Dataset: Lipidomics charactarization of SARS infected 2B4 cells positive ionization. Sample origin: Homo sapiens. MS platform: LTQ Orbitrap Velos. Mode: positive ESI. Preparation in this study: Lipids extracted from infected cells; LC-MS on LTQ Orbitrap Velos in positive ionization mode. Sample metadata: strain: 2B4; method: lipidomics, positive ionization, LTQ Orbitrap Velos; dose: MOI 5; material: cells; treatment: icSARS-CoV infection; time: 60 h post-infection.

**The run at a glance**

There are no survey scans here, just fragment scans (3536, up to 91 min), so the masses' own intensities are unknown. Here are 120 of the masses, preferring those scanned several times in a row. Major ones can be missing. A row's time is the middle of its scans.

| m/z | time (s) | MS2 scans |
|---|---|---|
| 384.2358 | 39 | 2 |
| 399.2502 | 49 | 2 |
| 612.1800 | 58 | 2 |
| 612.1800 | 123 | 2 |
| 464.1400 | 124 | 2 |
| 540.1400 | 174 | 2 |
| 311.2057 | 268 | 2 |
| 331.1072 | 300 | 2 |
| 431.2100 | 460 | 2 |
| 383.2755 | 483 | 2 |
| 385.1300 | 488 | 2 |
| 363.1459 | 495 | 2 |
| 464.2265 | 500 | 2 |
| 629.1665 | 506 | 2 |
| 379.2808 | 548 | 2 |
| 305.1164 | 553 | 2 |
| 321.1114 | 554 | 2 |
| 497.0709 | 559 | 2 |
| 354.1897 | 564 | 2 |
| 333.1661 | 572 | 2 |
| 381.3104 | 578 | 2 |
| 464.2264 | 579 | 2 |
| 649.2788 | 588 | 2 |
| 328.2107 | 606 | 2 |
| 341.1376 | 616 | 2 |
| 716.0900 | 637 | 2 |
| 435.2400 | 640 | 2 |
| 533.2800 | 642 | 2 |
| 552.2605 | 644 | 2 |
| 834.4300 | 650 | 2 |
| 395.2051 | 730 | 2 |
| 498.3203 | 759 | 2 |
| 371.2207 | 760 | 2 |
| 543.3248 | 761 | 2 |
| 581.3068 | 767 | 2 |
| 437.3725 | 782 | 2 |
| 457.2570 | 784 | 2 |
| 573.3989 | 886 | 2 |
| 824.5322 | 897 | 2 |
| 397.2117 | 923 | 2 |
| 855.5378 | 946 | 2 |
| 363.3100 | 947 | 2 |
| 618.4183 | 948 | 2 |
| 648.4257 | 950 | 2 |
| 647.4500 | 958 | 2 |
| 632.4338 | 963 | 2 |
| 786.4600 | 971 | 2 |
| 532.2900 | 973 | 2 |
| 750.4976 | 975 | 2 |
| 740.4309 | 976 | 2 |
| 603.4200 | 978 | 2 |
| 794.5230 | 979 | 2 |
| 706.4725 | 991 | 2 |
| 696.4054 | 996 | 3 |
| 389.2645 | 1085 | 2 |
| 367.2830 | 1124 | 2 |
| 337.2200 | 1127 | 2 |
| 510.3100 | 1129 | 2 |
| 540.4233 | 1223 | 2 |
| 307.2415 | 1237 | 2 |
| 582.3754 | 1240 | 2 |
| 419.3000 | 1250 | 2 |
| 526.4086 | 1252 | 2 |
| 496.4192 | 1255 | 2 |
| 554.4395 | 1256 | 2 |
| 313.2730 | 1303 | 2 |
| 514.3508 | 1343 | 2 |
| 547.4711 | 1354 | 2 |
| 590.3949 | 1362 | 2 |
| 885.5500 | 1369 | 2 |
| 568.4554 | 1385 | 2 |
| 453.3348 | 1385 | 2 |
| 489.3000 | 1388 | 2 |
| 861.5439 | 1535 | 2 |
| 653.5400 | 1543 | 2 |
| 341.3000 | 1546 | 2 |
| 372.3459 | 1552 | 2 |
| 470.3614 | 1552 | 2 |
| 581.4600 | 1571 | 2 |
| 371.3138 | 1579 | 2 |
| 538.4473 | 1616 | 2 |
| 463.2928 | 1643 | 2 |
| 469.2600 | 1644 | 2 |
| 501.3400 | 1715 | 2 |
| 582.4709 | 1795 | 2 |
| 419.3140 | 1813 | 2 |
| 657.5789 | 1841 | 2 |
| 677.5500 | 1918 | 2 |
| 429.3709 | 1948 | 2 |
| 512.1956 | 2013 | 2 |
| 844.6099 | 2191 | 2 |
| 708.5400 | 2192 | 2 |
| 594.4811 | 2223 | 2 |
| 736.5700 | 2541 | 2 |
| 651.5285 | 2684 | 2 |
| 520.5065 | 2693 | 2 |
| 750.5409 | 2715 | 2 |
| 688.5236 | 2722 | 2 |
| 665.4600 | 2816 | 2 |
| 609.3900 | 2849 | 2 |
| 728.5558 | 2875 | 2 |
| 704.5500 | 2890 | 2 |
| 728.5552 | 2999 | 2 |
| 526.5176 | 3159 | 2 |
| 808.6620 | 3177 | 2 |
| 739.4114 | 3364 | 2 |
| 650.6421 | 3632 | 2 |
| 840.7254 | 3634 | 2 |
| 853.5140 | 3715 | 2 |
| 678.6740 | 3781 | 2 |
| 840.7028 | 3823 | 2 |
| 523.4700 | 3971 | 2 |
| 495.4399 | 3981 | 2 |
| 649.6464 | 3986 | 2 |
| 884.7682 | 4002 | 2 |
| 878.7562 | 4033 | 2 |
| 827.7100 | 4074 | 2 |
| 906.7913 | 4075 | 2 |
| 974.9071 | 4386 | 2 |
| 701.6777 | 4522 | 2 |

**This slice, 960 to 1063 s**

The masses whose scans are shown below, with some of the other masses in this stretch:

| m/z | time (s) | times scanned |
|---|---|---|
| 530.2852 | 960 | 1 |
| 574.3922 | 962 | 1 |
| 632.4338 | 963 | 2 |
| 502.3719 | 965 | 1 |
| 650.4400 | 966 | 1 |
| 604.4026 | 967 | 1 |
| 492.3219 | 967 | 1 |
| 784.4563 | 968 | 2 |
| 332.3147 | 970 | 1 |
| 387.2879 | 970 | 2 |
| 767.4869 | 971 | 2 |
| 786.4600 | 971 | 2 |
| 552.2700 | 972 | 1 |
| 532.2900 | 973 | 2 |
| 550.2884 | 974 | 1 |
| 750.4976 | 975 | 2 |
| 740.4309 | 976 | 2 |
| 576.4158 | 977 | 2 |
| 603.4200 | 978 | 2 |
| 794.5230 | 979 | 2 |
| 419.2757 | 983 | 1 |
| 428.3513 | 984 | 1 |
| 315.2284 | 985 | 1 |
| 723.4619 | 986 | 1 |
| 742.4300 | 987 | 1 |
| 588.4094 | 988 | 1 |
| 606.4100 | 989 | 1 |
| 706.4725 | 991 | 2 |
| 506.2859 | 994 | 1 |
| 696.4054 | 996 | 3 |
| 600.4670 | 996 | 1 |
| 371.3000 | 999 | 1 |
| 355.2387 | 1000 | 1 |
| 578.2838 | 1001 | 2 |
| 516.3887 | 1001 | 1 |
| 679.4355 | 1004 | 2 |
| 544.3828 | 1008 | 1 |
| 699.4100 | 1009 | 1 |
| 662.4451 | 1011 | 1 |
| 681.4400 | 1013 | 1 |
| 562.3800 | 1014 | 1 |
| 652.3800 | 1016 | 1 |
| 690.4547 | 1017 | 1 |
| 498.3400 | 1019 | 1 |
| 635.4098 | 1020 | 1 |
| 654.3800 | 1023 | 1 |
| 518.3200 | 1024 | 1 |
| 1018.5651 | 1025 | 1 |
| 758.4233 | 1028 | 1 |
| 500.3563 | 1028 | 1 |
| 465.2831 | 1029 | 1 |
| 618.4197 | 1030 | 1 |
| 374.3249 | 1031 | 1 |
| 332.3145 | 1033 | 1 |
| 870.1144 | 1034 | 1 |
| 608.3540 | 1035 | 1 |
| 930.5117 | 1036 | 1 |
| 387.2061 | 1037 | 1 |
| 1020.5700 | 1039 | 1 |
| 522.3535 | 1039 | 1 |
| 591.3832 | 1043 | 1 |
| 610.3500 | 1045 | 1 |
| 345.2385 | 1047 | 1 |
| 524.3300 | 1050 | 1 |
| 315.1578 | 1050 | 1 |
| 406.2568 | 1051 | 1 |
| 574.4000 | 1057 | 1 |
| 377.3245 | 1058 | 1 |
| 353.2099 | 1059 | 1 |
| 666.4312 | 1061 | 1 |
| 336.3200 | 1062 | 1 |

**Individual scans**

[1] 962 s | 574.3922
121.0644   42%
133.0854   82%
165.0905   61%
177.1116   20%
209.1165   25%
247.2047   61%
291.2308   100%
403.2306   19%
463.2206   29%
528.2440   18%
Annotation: [M+NH4]+ of C30H52O9; best candidate, uncertain: CCCCCCCCCc1ccc(OCCOCCOCCOCCOCCOCCOCCC(=O)O)cc1. (p = 0.56).
Ranked candidates for C30H52O9 [M+NH4]+: CCCCCCCCCc1ccc(OCCOCCOCCOCCOCCOCCOCCC(=O)O)cc1, p=0.56 | CCCCCCCCCc1ccc(OCCOCCOCCOCCOCCOCCOCC(=O)OC)cc1, p=0.04 | something else, p=0.40
Fragment ions: 121.0644 = C8H9O+ | 133.0854 = C6H13O3+ | 165.0905 = C10H13O2+ | 177.1116 = C8H17O4+ | 209.1165 = C12H17O3+ | 247.2047 = C17H27O+ | 291.2308 = C19H31O2+ | 403.2306 = C20H35O8+

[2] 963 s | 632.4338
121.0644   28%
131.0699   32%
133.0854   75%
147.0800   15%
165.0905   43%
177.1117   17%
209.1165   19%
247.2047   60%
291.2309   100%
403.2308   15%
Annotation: Ion C33H62NO10+, likely [M+NH4]+ of C33H58O10; structure open. (p = 0.86).
Ranked candidates for C33H58O10 [M+NH4]+: CCCCCCCCCc1ccc(OCCOCCOCCOCCOCCOCCOCCOCCC(=O)OC)cc1, p=0.48 | CCCCCCCCCc1ccc(OCCOCCOCCOCCOCCOCCOCCOCCOCC=O)cc1, p=0.07 | CCCCCCCCCc1ccc(OCCOCCOCCOCCOCCOCCOCCOCCOC(C)=O)cc1, p=0.04 | something else, p=0.41
Fragment ions: 121.0644 = C8H9O+ | 131.0699 = C6H11O3+ | 133.0854 = C6H13O3+ | 147.0800 = C10H11O+ | 165.0905 = C10H13O2+ | 177.1117 = C8H17O4+ | 209.1165 = C12H17O3+ | 247.2047 = C17H27O+ | 291.2309 = C19H31O2+ | 403.2308 = C20H35O8+

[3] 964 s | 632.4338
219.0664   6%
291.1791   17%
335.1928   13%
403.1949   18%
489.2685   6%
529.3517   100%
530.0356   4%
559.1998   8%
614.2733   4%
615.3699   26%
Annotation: Ion C33H62NO10+, likely [M+NH4]+ of C33H58O10; structure open. This scan alone may not settle the call. (p = 0.80).
Ranked candidates for C33H58O10 [M+NH4]+: CCCCCCCCCc1ccc(OCCOCCOCCOCCOCCOCCOCCOCCC(=O)OC)cc1, p=0.34 | CCCCCCCCCc1ccc(OCCOCCOCCOCCOCCOCCOCCOCCOCC=O)cc1, p=0.05 | CCCCCCCCCc1ccc(OCCOCCOCCOCCOCCOCCOCCOCCOC(C)=O)cc1, p=0.03 | something else, p=0.58
Fragment ions: 291.1791 = C14H27O6+ | 403.1949 = C19H31O9+ | 489.2685 = C24H41O10+ | 529.3517 = C32H49O6+

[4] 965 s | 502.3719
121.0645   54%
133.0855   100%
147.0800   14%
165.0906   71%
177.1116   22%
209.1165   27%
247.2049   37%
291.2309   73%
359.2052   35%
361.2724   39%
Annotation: Tentatively CCCCCCCCCc1ccc(OCCOCCOCCOCCOCCOCCO)cc1 or a related isomer (C27H48O7, [M+NH4]+). (p = 0.51). Class: Benzene and substituted derivatives.
Ranked candidates for C27H48O7 [M+NH4]+: CCCCCCCCCc1ccc(OCCOCCOCCOCCOCCOCCO)cc1, p=0.37 | CCCCCCC(C)(C)c1ccc(OCCOCCOCCOCCOCCOCCO)cc1, p=0.29 | CCC(C)CCC(CC)c1ccc(OCCOCCOCCOCCOCCOCCO)cc1, p=0.04 | something else, p=0.30
Fragment ions: 121.0645 = C8H9O+ | 147.0800 = C10H11O+ | 165.0906 = C10H13O2+ | 209.1165 = C12H17O3+ | 247.2049 = C17H27O+ | 359.2052 = C18H31O7+

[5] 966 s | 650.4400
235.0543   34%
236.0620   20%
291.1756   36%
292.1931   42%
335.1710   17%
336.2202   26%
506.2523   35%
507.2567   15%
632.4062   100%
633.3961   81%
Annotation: Tentative composition C40H60NO6+. This scan alone may not settle the call.

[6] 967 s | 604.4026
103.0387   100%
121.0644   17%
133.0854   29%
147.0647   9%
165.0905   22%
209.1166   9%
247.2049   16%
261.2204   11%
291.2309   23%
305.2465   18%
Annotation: Ion C31H58NO10+, likely [M+NH4]+ of C31H54O10; structure open. (p = 0.90).
Ranked candidates for C31H54O10 [M+NH4]+: CCCCCCCCCc1ccc(OCCOCCOCCOCCOCCOCCOCCOCC(=O)O)cc1, p=0.52 | CCC(C)CCC(CC)c1ccc(OCCOCCOCCOCCOCCOCCOCCOCC(=O)O)cc1, p=0.06 | something else, p=0.42
Fragment ions: 103.0387 = C4H7O3+ | 121.0644 = C8H9O+ | 133.0854 = C6H13O3+ | 147.0647 = C6H11O4+ | 165.0905 = C10H13O2+ | 209.1166 = C12H17O3+ | 247.2049 = C17H27O+ | 261.2204 = C18H29O+ | 291.2309 = C19H31O2+ | 305.2465 = C20H33O2+

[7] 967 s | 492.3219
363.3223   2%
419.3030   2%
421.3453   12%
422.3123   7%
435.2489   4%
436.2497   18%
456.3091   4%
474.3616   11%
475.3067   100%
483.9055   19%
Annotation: Tentative composition C28H47NO4P+. Another ion of the same compound would help confirm this. Much of the strong signal is not assigned to this ion.

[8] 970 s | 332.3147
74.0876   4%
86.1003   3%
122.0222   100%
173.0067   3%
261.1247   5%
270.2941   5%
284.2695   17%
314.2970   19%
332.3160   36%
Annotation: Composition C19H42NO3+; not identified further. This scan alone may not settle the call.

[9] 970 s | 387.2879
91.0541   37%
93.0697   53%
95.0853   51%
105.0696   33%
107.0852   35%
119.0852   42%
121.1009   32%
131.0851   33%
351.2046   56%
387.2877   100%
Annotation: Composition C25H39O3+; not identified further. (p = 0.99).
Fragment ions: 91.0541 = C7H7+ | 93.0697 = C7H9+ | 95.0853 = C7H11+ | 105.0696 = C8H9+ | 107.0852 = C8H11+ | 119.0852 = C9H11+ | 121.1009 = C9H13+ | 131.0851 = C10H11+ | 387.2877 = precursor

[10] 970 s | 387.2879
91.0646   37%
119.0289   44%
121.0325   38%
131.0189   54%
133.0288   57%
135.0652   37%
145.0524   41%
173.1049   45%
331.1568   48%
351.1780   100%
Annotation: Tentative composition C25H39O3+. Much of the strong signal is not assigned to this ion.

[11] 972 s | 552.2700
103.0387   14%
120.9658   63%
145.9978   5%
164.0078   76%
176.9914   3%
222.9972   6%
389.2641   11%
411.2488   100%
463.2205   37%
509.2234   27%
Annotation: Ion C26H44NNaO8P+, likely [M+Na]+ of C26H44NO8P; structure open. (p = 0.98).
Ranked candidates for C26H44NO8P [M+Na]+: CCCCCC=CCC=CCC=CCC=CCCCC(=O)OC(COC=O)COP(=O)(O)OCCN (in silico), p=0.14 | CCCCCC=CCC=CCC=CCC=CCCCC(=O)OCC(COP(=O)(O)OCCN)OC=O (in silico), p=0.06 | something else, p=0.80
Fragment ions: 103.0387 = C4H7O3+ | 145.9978 = C2H6NNaO3P+ | 164.0078 = C2H8NNaO4P+ | 222.9972 = C4H9NaO7P+ | 389.2641 = C22H38NaO4+ | 411.2488 = C24H36NaO4+ | 463.2205 = C23H37NaO6P+ (C3H7NO2 lost)

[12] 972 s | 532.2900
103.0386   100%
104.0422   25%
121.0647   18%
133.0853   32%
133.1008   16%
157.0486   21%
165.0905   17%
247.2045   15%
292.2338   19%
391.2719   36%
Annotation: Mass differences fit C2H8NO4P to 391.2719. By mass alone: 133.1008 C10H13+, 121.0647 C8H9O+, 103.0386 C4H7O3+.

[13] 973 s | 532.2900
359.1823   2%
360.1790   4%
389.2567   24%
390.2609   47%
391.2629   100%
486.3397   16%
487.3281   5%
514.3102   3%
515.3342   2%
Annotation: Tentative formulas, best first: C29H42NO8+ 0.16.

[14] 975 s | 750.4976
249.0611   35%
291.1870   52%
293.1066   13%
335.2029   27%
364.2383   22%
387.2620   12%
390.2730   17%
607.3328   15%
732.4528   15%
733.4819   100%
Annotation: Composition C38H72NO13+; not identified further. This scan alone may not settle the call.

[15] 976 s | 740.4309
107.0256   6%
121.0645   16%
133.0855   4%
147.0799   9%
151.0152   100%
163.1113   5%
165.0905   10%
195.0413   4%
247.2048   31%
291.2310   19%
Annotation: Tentative formulas, best first: C35H67NO13P+ 0.22.

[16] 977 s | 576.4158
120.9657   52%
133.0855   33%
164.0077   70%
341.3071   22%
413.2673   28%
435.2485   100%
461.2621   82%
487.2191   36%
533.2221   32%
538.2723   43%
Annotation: No confident match or formula.

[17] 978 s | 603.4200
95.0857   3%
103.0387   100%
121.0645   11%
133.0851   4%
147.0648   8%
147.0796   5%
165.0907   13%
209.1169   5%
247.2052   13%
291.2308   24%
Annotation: By mass alone: 121.0645 C8H9O+, 103.0387 C4H7O3+. Tentative formulas, best first: C31H59N2O9+ 0.19; C36H59O7+ 0.12.

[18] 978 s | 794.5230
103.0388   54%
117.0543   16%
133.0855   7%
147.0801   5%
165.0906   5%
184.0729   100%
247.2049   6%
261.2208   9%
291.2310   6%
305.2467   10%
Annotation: By mass alone: 117.0543 C5H9O3+, 103.0388 C4H7O3+.

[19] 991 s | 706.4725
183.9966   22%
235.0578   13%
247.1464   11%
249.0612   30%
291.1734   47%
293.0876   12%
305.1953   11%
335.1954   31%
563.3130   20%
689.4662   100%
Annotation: Tentative composition C36H68NO12+. This scan alone may not settle the call. (p = 0.87).
Fragment ions: 247.1464 = C19H19+ | 249.0612 = C9H13O8+ | 291.1734 = C21H23O+ | 293.0876 = C14H15NO6+• | 305.1953 = C15H29O6+ | 689.4662 = C36H67NO11+•

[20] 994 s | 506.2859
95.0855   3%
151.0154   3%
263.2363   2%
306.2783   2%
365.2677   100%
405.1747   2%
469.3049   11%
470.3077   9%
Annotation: Composition C24H45NO8P+; not identified further. (p = 0.98).
Fragment ions: 365.2677 = C22H37O4+

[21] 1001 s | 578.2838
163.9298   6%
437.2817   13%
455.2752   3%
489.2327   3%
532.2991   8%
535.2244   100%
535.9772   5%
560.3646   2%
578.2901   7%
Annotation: Composition C28H46NNaO8P+; not identified further. This scan alone may not settle the call. Much of the strong signal is not assigned to this ion.

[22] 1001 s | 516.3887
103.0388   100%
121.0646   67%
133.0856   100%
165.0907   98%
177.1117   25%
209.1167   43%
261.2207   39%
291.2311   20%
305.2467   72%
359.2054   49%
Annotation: Ion C28H54NO7+, likely [M+NH4]+ of C28H50O7; structure open. (p = 0.97).
Fragment ions: 103.0388 = C4H7O3+ | 121.0646 = C8H9O+ | 165.0907 = C10H13O2+ | 209.1167 = C12H17O3+ | 261.2207 = C18H29O+ | 359.2054 = C18H31O7+

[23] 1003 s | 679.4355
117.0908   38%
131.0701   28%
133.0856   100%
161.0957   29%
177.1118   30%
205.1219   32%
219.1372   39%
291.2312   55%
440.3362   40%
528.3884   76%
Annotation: By mass alone: 133.0856 C6H13O3+, 131.0701 C6H11O3+, 117.0908 C6H13O2+. Tentative formulas, best first: C33H63N2O12+ 0.10.

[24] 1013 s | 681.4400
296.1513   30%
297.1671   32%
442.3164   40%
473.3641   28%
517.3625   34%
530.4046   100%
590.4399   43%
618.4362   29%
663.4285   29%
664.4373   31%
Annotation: C34H56F3N8O3+ fits the precursor's mass; [M+H]+ of C34H55F3N8O3. Structure not assigned.
Fragment ions: 618.4362 = C32H55FN8O3+• | 663.4285 = C34H54F3N8O2+ (H2O lost) | 664.4373 = C34H55F3N8O2+•

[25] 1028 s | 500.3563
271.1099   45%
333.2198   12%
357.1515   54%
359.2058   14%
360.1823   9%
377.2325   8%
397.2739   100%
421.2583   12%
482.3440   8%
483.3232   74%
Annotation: Composition C27H50NO7+; not identified further. This scan alone may not settle the call.

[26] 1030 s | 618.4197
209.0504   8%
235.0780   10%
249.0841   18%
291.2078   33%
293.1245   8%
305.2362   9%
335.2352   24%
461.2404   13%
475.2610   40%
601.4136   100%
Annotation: Tentative composition C32H60NO10+. This scan alone may not settle the call.

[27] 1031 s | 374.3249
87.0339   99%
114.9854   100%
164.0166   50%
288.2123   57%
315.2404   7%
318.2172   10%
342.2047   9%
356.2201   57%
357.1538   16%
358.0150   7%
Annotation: Tentative composition C21H44NO4+. This scan alone may not settle the call. Much of the strong signal is not assigned to this ion.

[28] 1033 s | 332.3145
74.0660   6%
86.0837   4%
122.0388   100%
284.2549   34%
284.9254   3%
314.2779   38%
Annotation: Tentative composition C19H42NO3+. This scan alone may not settle the call. Much of the strong signal is not assigned to this ion.

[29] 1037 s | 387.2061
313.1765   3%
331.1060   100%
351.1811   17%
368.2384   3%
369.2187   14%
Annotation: Tentative composition C24H32ClO2+. This scan alone may not settle the call. Much of the strong signal is not assigned to this ion.

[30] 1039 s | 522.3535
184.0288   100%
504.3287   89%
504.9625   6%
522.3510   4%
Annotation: Tentative composition C26H53NO7P+. (p = 0.63).
Fragment ions: 184.0288 = C8H9O3P+• | 522.3510 = precursor

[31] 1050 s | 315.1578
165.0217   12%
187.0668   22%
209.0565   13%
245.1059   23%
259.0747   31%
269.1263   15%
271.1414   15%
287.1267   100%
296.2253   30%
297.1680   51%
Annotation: Tentative composition C19H23O4+.

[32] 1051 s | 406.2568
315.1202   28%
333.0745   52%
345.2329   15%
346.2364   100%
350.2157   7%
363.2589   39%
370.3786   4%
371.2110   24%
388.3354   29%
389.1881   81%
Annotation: Tentative composition C23H36NO5+. This scan alone may not settle the call. Much of the strong signal is not assigned to this ion.

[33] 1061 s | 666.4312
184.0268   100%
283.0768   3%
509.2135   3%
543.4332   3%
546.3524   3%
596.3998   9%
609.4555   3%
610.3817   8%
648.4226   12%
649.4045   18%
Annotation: Mass differences fit NH3 to 649.4045, H2O to 648.4226.

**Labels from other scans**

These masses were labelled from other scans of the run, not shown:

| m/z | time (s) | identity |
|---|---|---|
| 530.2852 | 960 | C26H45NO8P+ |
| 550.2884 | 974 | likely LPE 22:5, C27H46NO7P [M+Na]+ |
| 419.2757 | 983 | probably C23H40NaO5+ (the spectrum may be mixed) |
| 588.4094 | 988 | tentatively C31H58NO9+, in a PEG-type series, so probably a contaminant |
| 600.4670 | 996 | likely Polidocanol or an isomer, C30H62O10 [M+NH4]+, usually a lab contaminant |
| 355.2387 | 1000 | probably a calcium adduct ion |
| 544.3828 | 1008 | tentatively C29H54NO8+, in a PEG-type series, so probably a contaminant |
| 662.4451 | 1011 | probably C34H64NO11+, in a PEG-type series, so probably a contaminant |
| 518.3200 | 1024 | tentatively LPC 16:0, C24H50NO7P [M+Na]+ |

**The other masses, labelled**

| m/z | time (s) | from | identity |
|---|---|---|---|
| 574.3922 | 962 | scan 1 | tentatively CCCCCCCCCc1ccc(OCCOCCOCCOCCOCCOCCOCCC(=O)O)cc1, C30H52O9 [M+NH4]+, usually a lab contaminant |
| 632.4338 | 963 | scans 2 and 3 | probably C33H58O10 [M+NH4]+, in a PEG-type series, so probably a contaminant |
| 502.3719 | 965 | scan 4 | tentatively CCCCCCCCCc1ccc(OCCOCCOCCOCCOCCOCCO)cc1 or an isomer, C27H48O7 [M+NH4]+, usually a lab contaminant |
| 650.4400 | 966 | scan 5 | tentatively C40H60NO6+ |
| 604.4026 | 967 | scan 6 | probably C31H54O10 [M+NH4]+ |
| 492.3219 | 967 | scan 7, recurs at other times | tentatively C28H47NO4P+ (the spectrum may be mixed) (perhaps background, or a peak's tail) |
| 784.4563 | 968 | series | probably an ethoxylated polymer, one of a series 44.026 Da apart in neutral mass |
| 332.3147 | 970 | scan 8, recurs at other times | probably C19H42NO3+ (perhaps background, or a peak's tail) |
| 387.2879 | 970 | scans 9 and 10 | C25H39O3+ |
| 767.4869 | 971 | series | probably an ethoxylated polymer, one of a series 44.026 Da apart in neutral mass |
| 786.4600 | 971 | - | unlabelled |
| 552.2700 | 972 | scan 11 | probably C26H44NO8P [M+Na]+ |
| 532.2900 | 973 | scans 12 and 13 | unlabelled |
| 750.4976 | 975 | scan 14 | probably C38H72NO13+, in a PEG-type series, so probably a contaminant |
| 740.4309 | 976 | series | probably an ethoxylated polymer, one of a series 44.026 Da apart in neutral mass |
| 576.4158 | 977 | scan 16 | unlabelled |
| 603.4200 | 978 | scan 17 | unlabelled |
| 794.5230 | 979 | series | probably an ethoxylated polymer, one of a series 44.026 Da apart in neutral mass |
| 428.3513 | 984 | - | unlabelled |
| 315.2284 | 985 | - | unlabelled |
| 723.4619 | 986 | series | probably an ethoxylated polymer, one of a series 44.026 Da apart in neutral mass |
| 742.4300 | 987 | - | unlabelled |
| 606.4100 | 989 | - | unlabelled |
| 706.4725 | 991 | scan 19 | tentatively C36H68NO12+, in a PEG-type series, so probably a contaminant |
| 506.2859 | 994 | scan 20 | C24H45NO8P+ |
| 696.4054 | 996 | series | probably an ethoxylated polymer, one of a series 44.026 Da apart in neutral mass |
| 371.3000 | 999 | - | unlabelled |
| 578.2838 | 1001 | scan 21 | probably C28H46NNaO8P+ (the spectrum may be mixed) |
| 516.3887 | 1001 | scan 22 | probably C28H50O7 [M+NH4]+ |
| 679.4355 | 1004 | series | probably an ethoxylated polymer, one of a series 44.026 Da apart in neutral mass |
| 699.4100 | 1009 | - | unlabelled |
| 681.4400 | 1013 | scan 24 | probably C34H55F3N8O3 [M+H]+ |
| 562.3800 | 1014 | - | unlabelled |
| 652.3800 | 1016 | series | probably an ethoxylated polymer, one of a series 44.026 Da apart in neutral mass |
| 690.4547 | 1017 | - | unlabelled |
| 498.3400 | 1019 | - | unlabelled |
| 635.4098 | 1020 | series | probably an ethoxylated polymer, one of a series 44.026 Da apart in neutral mass |
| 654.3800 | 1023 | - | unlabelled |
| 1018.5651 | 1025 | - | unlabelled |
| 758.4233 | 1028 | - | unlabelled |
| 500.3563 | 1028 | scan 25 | probably C27H50NO7+, in a PEG-type series, so probably a contaminant |
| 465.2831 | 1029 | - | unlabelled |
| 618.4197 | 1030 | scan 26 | tentatively C32H60NO10+, in a PEG-type series, so probably a contaminant |
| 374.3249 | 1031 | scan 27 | tentatively C21H44NO4+ (the spectrum may be mixed) |
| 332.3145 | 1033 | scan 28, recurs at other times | tentatively C19H42NO3+ (the spectrum may be mixed) (perhaps background, or a peak's tail) |
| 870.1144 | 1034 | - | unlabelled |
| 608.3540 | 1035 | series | probably an ethoxylated polymer, one of a series 44.026 Da apart in neutral mass |
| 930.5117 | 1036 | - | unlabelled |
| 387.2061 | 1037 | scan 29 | tentatively C24H32ClO2+ (the spectrum may be mixed) |
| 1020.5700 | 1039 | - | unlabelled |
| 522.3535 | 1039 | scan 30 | tentatively C26H53NO7P+ |
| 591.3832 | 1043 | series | probably an ethoxylated polymer, one of a series 44.026 Da apart in neutral mass |
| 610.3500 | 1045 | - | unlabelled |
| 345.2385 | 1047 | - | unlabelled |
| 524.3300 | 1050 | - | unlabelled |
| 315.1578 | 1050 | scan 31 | tentatively C19H23O4+ |
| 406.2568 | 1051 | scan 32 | tentatively C23H36NO5+ (the spectrum may be mixed) |
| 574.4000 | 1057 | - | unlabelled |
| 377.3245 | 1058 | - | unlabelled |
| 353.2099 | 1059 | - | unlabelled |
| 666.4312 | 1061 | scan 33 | unlabelled |
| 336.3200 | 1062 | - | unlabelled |